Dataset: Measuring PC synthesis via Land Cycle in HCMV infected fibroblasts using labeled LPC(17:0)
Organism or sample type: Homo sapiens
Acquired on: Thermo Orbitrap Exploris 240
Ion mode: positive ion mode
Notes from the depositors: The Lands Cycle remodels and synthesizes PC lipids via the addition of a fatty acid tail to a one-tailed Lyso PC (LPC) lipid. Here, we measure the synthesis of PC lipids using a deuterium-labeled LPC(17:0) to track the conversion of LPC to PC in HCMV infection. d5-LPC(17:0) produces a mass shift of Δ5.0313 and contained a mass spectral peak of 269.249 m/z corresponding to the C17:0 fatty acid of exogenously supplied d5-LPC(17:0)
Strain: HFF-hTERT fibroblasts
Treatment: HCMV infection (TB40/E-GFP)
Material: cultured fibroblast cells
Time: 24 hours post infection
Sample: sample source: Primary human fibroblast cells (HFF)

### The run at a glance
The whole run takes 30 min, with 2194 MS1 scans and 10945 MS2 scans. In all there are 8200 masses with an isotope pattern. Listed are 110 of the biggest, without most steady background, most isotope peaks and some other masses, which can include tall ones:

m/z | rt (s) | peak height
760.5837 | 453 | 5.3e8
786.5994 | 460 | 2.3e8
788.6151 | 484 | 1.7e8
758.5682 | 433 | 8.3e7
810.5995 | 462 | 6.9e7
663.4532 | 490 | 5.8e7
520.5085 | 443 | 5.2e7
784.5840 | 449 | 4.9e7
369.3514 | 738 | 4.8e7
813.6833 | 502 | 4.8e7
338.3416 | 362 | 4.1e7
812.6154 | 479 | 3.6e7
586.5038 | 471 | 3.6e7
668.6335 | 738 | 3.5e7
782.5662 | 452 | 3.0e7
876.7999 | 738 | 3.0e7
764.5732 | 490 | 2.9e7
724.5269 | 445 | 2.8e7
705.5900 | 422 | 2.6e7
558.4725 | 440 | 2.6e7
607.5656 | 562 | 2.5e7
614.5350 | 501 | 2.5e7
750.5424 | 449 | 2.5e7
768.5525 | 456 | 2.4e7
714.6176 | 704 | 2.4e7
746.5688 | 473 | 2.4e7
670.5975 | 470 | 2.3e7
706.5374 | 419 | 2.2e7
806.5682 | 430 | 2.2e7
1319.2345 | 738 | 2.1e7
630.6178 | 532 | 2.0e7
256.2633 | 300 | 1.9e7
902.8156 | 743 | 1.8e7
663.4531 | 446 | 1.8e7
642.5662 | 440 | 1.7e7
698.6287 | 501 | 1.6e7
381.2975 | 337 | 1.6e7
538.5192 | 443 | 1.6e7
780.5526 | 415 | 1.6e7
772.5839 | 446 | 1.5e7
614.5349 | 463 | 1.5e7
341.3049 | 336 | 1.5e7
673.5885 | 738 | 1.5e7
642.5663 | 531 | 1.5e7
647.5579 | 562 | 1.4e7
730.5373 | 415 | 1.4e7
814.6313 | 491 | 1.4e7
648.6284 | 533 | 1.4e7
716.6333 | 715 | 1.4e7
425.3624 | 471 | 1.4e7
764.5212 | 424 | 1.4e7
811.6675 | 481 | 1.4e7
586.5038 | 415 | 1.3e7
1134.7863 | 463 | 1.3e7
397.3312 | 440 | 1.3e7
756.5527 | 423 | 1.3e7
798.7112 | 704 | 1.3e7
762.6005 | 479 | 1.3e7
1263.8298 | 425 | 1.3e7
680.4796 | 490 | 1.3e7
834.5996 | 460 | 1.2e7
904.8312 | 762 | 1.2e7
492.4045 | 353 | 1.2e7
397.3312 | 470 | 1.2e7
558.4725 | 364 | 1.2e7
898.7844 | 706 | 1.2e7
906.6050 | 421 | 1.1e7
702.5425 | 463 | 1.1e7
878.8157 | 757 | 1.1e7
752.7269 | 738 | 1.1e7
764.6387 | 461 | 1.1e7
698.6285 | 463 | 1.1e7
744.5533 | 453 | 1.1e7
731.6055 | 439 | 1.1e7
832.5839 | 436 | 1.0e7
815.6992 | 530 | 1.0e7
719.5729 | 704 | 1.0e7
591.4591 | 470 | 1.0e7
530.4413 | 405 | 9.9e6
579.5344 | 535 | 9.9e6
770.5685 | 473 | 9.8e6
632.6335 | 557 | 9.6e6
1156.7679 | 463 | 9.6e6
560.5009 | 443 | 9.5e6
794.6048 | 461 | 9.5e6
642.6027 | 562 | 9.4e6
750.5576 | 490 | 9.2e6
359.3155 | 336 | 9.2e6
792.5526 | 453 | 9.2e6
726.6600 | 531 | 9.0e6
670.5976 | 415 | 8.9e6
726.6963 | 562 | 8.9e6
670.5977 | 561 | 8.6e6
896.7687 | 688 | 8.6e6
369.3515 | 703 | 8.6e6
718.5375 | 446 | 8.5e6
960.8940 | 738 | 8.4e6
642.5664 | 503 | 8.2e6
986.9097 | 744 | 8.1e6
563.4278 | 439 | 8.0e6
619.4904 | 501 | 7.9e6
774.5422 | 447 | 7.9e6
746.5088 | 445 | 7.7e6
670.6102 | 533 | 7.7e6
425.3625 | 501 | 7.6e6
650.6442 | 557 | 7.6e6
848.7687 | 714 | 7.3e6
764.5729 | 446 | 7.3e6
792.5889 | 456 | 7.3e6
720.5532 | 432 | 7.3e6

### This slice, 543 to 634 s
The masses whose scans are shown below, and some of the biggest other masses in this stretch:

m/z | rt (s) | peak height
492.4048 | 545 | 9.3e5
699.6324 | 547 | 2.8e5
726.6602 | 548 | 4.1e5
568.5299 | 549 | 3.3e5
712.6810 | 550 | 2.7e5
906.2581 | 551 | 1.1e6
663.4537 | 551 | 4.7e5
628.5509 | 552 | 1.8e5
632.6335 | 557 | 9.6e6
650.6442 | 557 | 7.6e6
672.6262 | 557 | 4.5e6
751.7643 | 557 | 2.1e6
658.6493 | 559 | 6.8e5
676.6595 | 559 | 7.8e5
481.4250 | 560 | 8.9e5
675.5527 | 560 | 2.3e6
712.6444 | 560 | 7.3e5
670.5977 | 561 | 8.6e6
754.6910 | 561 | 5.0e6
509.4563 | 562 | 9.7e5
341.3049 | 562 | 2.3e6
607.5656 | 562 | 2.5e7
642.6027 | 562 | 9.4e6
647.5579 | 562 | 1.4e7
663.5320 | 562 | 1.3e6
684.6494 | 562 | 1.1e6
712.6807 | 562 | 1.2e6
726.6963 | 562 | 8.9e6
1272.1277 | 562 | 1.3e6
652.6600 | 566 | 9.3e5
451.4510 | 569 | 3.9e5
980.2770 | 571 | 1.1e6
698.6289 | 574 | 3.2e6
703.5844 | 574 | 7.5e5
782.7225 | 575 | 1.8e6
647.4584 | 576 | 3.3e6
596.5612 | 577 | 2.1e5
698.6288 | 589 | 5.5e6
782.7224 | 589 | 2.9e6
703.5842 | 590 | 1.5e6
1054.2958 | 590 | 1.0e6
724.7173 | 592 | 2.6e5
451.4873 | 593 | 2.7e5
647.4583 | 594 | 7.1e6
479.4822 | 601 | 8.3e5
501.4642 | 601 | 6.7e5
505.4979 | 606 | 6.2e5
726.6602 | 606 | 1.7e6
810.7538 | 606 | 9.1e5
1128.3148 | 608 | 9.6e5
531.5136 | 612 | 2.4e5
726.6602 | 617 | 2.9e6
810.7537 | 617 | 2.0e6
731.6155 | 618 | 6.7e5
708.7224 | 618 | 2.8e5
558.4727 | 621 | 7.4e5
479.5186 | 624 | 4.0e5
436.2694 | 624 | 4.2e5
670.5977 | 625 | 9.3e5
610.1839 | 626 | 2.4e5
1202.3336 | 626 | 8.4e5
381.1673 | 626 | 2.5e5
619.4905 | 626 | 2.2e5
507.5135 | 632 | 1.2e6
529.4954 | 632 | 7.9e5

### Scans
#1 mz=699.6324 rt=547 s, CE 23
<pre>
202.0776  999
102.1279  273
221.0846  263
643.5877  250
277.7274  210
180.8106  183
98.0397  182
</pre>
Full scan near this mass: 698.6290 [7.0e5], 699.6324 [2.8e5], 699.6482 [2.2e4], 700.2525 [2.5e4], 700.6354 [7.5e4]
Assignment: Best ion formula, uncertain: C42H84NO6+. What was isolated is the M+1 isotope of that ion.

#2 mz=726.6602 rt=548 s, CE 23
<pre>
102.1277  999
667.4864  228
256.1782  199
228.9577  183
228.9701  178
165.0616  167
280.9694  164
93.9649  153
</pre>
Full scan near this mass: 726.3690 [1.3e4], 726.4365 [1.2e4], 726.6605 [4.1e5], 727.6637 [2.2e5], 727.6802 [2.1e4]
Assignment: Best ion formula, uncertain: C44H88NO6+.

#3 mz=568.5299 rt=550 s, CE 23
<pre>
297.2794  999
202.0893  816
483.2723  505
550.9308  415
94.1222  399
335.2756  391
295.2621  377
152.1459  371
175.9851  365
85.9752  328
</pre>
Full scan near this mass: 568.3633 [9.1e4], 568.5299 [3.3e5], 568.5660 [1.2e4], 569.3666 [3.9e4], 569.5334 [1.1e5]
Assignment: Best ion formula, uncertain: C35H70NO4+. Some main peaks are unassigned, so the spectrum may be mixed.

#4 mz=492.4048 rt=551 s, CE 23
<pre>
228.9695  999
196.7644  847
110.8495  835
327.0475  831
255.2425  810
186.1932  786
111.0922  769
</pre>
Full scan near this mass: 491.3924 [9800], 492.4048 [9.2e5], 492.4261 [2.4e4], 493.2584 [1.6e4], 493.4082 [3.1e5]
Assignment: Best ion formula, uncertain: C30H54NO4+. This scan alone may not settle the call. Some main peaks are unassigned, so the spectrum may be mixed.

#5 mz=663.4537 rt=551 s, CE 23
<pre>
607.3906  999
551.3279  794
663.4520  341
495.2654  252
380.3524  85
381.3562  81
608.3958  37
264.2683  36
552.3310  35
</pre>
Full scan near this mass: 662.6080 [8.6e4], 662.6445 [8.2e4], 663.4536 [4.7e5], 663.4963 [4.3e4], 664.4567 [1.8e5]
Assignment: Losses from the precursor: C4H8 to 607.3906. [M+H]+ of C42H63O4P, probably Tris(2,4-di-tert-butylphenyl)phosphate, CC(C)(C)c1ccc(OP(=O)(Oc2ccc(C(C)(C)C)cc2C(C)(C)C)Oc2ccc(C(C)(C)C)cc2C(C)(C)C)c(C(C)(C)C)c1. (p = 0.78).
Ranked candidates for C42H63O4P [M+H]+:
- Tris(2,4-di-tert-butylphenyl)phosphate, CC(C)(C)c1ccc(OP(=O)(Oc2ccc(C(C)(C)C)cc2C(C)(C)C)Oc2ccc(C(C)(C)C)cc2C(C)(C)C)c(C(C)(C)C)c1, p=0.78
- none of these, p=0.22

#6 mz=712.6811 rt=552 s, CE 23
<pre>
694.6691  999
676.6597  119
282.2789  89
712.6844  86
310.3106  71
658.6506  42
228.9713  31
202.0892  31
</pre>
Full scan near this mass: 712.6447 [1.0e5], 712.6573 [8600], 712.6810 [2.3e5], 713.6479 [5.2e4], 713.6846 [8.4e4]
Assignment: Losses from the precursor: 2 H2O to 676.6597. Assigned product ions: 694.6691 C44H88NO4+, 676.6597 C44H86NO3+, 658.6506 C44H84NO2+, 310.3106 C20H40NO+, 282.2789 C18H36NO+. Ion formula C44H90NO5+; adduct and structure open. (p = 1.00) Likely class: Sphingolipids.

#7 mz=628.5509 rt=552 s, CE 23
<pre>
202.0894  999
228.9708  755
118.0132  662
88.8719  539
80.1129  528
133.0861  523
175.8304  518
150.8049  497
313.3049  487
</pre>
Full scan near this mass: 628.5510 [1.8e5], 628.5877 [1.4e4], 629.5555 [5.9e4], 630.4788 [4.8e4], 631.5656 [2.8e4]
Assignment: Best ion formula, uncertain: C37H74NO6+. This scan alone may not settle the call. Some main peaks are unassigned, so the spectrum may be mixed.

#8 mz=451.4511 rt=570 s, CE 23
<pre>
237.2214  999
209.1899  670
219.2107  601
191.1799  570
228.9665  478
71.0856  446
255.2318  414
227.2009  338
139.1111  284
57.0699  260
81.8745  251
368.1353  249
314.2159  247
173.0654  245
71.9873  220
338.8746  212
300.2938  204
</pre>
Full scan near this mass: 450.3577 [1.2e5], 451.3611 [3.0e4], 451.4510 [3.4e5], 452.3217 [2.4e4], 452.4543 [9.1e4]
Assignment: Candidate ion formulas, none certain: C30H59O2+, score 0.78. If right, neutral C30H58O2, [M+H]+.

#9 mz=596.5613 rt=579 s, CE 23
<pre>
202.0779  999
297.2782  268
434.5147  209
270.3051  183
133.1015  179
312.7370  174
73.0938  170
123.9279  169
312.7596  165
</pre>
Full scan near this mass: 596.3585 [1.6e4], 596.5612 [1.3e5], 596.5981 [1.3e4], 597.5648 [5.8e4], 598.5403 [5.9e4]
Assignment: Fragment formulas: 297.2782 C19H37O2+, 133.1015 C10H13+. Best ion formula, uncertain: C37H74NO4+.

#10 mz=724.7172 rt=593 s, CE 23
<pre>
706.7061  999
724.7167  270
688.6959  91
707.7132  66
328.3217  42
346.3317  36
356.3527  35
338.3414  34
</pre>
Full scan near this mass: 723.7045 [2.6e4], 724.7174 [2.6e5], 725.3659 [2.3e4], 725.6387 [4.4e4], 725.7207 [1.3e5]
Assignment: Fragments: 706.7061 C46H92NO3+, 688.6959 C46H90NO2+, 328.3217 C20H42NO2+. Ion C46H94NO4+, likely [M+H]+ of C46H93NO4; structure open. (p = 0.90)

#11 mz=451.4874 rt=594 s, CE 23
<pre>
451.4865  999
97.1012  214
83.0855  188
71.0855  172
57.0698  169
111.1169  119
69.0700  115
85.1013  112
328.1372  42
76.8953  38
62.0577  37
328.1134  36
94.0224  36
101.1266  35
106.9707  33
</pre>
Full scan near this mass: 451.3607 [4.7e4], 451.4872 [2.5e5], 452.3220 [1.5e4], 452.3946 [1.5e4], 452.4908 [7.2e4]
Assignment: Fragment formulas: 97.1012 C7H13+, 83.0855 C6H11+. Ion C31H63O+, likely [M+H]+ of C31H62O; structure open. (p = 0.90).
Ranked candidates for C31H62O [M+H]+:
- hentriacontan-6-one, CCCCCCCCCCCCCCCCCCCCCCCCCC(=O)CCCCC, p=0.06
- hentriacontan-8-one, CCCCCCCCCCCCCCCCCCCCCCCC(=O)CCCCCCC, p=0.05
- none of these, p=0.89

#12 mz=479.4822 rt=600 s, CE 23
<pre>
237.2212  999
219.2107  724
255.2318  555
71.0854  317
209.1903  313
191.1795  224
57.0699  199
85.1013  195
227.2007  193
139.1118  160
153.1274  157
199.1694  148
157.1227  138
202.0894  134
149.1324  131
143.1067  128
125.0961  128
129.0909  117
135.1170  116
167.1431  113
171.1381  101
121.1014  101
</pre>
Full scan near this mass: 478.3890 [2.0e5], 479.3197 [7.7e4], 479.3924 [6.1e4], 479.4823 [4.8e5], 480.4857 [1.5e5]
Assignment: Fragments: 255.2318 C16H31O2+, 237.2212 C16H29O+, 219.2107 C16H27+, 71.0854 C5H11+. Ion C32H63O2+, likely [M+H]+ of C32H62O2; structure open. (p = 0.84).
Ranked candidates for C32H62O2 [M+H]+:
- 1-O-hexadecyl (9Z)-hexadecenoate, CCCCCCC=CCCCCCCCC(=O)OCCCCCCCCCCCCCCCC, p=0.47
- none of these, p=0.53

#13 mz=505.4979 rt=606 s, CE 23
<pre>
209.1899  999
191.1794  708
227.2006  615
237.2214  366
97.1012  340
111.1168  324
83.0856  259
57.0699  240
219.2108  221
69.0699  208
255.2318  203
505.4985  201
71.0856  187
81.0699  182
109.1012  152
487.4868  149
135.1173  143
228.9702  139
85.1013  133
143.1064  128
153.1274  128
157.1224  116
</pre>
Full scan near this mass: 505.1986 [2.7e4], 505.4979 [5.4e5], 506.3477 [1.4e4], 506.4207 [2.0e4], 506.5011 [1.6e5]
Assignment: Best ion formula, uncertain: C34H65O2+. (p = 0.65)

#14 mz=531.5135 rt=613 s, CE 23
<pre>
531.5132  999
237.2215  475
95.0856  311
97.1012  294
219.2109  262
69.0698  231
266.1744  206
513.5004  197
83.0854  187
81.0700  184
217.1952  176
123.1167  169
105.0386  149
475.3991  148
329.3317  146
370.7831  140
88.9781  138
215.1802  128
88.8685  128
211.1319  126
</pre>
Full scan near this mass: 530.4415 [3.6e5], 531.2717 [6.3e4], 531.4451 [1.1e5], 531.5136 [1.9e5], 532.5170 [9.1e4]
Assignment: Best ion formula, uncertain: C36H67O2+. (p = 0.80) The spectrum may be mixed.

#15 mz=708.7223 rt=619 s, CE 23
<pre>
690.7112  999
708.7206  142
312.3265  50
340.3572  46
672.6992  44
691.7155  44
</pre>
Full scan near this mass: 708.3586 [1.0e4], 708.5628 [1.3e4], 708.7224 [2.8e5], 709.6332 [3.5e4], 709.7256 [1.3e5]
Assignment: Ion C46H94NO3+, likely [M+H]+ of C46H93NO3; structure open. (p = 0.98)

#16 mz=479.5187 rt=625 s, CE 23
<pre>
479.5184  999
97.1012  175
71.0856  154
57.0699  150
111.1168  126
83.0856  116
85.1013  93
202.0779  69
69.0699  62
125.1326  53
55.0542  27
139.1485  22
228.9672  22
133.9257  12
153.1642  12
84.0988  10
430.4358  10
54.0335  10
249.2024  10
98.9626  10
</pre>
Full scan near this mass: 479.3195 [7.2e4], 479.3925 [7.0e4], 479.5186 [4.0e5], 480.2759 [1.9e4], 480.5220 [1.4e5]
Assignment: Fragments: 111.1168 C8H15+, 97.1012 C7H13+, 71.0856 C5H11+, 57.0699 C4H9+. Ion C33H67O+, likely [M+H]+ of C33H66O; structure open. (p = 0.76)

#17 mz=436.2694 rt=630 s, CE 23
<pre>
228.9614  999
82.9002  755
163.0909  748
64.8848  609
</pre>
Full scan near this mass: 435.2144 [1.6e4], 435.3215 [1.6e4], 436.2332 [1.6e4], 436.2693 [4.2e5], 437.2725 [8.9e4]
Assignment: Best ion formula, uncertain: C24H38NO6+. This scan alone may not settle the call. Some main peaks are unassigned, so the spectrum may be mixed.

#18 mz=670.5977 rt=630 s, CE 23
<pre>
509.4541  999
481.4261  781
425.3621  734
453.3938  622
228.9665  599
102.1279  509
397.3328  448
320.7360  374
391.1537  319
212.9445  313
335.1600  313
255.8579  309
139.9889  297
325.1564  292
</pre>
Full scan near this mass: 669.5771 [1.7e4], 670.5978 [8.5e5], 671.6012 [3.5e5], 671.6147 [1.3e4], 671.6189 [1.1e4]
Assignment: Ion formula C40H80NO6+; adduct and structure open.

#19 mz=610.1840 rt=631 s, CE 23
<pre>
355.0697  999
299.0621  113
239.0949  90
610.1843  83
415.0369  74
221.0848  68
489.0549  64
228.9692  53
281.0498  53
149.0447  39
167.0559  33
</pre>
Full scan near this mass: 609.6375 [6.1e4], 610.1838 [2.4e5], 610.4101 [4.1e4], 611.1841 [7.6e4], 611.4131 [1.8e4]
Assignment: Likely siloxane background ion. (p = 0.95)

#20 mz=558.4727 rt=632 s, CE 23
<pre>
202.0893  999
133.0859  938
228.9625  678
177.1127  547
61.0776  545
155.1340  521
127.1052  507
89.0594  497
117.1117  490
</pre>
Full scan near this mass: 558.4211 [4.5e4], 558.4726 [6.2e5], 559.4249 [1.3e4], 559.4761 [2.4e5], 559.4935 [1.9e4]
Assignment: Best ion formula, uncertain: C32H64NO6+. This scan alone may not settle the call. Some main peaks are unassigned, so the spectrum may be mixed.

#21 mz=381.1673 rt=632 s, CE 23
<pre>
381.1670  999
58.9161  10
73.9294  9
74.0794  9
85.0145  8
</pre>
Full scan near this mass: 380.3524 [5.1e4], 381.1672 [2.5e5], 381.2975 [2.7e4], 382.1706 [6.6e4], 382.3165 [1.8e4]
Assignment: Best ion formula, uncertain: C21H26NaO5+. This ion alone may not settle the call.

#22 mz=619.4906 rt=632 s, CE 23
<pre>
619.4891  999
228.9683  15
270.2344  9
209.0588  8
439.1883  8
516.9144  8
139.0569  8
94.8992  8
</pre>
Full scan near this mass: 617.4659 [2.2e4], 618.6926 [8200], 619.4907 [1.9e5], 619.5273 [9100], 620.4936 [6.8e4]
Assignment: Ion formula C36H68NaO6+; adduct and structure open. This ion alone may not settle the call.

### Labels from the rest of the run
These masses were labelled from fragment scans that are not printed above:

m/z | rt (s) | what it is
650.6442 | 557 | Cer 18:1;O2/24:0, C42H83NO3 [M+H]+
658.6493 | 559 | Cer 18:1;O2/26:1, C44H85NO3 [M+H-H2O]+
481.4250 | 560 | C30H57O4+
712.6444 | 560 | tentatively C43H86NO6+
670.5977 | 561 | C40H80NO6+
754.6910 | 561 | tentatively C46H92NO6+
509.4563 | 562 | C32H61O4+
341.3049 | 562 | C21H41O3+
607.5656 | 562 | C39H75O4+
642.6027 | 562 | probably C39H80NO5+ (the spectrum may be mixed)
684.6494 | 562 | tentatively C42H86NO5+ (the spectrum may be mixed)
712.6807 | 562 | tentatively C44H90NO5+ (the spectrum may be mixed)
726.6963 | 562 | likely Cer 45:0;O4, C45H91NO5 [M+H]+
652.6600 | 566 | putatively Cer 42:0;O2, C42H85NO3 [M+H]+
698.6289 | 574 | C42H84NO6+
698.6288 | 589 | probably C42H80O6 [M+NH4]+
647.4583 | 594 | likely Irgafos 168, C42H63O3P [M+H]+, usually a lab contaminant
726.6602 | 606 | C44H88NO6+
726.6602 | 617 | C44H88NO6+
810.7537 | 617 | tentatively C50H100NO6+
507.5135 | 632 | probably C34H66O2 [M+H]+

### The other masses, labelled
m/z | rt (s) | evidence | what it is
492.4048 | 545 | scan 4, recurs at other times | tentatively C30H54NO4+ (the spectrum may be mixed) (perhaps background, or a peak's tail)
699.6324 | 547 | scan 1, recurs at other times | perhaps an isotope peak of C42H84NO6+ (perhaps background, or a peak's tail)
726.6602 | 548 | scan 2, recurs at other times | tentatively C44H88NO6+ (perhaps background, or a peak's tail)
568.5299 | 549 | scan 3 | tentatively C35H70NO4+ (the spectrum may be mixed)
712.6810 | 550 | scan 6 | C44H90NO5+
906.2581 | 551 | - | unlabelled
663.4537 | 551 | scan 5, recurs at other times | likely Tris(2,4-di-tert-butylphenyl)phosphate, C42H63O4P [M+H]+, usually a lab contaminant (perhaps background, or a peak's tail)
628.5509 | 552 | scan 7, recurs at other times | tentatively C37H74NO6+ (the spectrum may be mixed) (perhaps background, or a peak's tail)
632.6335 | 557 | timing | probably [M+H-H2O]+ of the molecule that gives 650.6442 (Cer 18:1;O2/24:0)
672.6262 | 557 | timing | probably [M+Na]+ of the molecule that gives 650.6442 (Cer 18:1;O2/24:0)
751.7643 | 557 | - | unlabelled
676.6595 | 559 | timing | probably [M+H]+ of the molecule that gives 658.6493 (Cer 18:1;O2/26:1)
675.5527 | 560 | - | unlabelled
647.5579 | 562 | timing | probably [M+Na]+ of the molecule that gives 642.6027 (C39H76O5)
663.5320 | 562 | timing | probably [M+K]+ of the molecule that gives 642.6027 (C39H76O5)
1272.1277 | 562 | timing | probably [2M+Na]+ of the molecule that gives 642.6027 (C39H76O5)
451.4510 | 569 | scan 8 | unlabelled
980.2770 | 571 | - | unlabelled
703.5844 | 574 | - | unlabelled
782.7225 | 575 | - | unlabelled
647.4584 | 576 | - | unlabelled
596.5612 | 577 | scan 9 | tentatively C37H74NO4+
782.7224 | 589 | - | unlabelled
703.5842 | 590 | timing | probably [M+Na]+ of the molecule that gives 698.6288 (C42H80O6)
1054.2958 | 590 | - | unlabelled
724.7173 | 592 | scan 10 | probably C46H93NO4 [M+H]+
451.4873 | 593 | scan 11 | probably C31H62O [M+H]+
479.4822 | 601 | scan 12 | probably C32H62O2 [M+H]+
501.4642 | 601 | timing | probably [M+Na]+ of the molecule that gives 479.4822 (C32H62O2)
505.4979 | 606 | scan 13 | tentatively C34H65O2+
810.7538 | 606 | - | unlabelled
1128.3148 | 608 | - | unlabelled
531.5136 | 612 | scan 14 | tentatively C36H67O2+ (the spectrum may be mixed)
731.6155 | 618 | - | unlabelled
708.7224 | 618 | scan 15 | probably C46H93NO3 [M+H]+
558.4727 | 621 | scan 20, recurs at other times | tentatively C32H64NO6+ (the spectrum may be mixed) (perhaps background, or a peak's tail)
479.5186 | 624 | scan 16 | probably C33H66O [M+H]+
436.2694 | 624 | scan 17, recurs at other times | tentatively C24H38NO6+ (the spectrum may be mixed) (perhaps background, or a peak's tail)
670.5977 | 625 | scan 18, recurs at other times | probably C40H80NO6+ (perhaps background, or a peak's tail)
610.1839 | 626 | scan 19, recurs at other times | probably a siloxane background ion (perhaps background, or a peak's tail)
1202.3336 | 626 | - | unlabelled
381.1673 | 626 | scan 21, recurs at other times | tentatively C21H26NaO5+ (perhaps background, or a peak's tail)
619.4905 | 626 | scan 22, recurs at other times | probably C36H68NaO6+ (perhaps background, or a peak's tail)
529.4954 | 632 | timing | probably [M+Na]+ of the molecule that gives 507.5135 (C34H66O2)

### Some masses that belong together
- At 557 s, 3 masses probably come from one molecule, Cer 18:1;O2/24:0 (C42H83NO3): 650.6442 [M+H]+, 672.6262 [M+Na]+ and 632.6335 [M+H-H2O]+.
- At 559 s, 2 masses probably come from one molecule, Cer 18:1;O2/26:1 (C44H85NO3): 658.6493 [M+H-H2O]+ and 676.6595 [M+H]+.
- At 562 s, 4 masses probably come from one molecule, C39H76O5: 642.6027 [M+NH4]+, 647.5579 [M+Na]+, 663.5320 [M+K]+ and 1272.1277 [2M+Na]+.
- At 589 s, 2 masses probably come from one molecule, C42H80O6: 698.6288 [M+NH4]+ and 703.5842 [M+Na]+.
- At 601 s, 2 masses probably come from one molecule, C32H62O2: 479.4822 [M+H]+ and 501.4642 [M+Na]+.
- At 632 s, 2 masses probably come from one molecule, C34H66O2: 507.5135 [M+H]+ and 529.4954 [M+Na]+.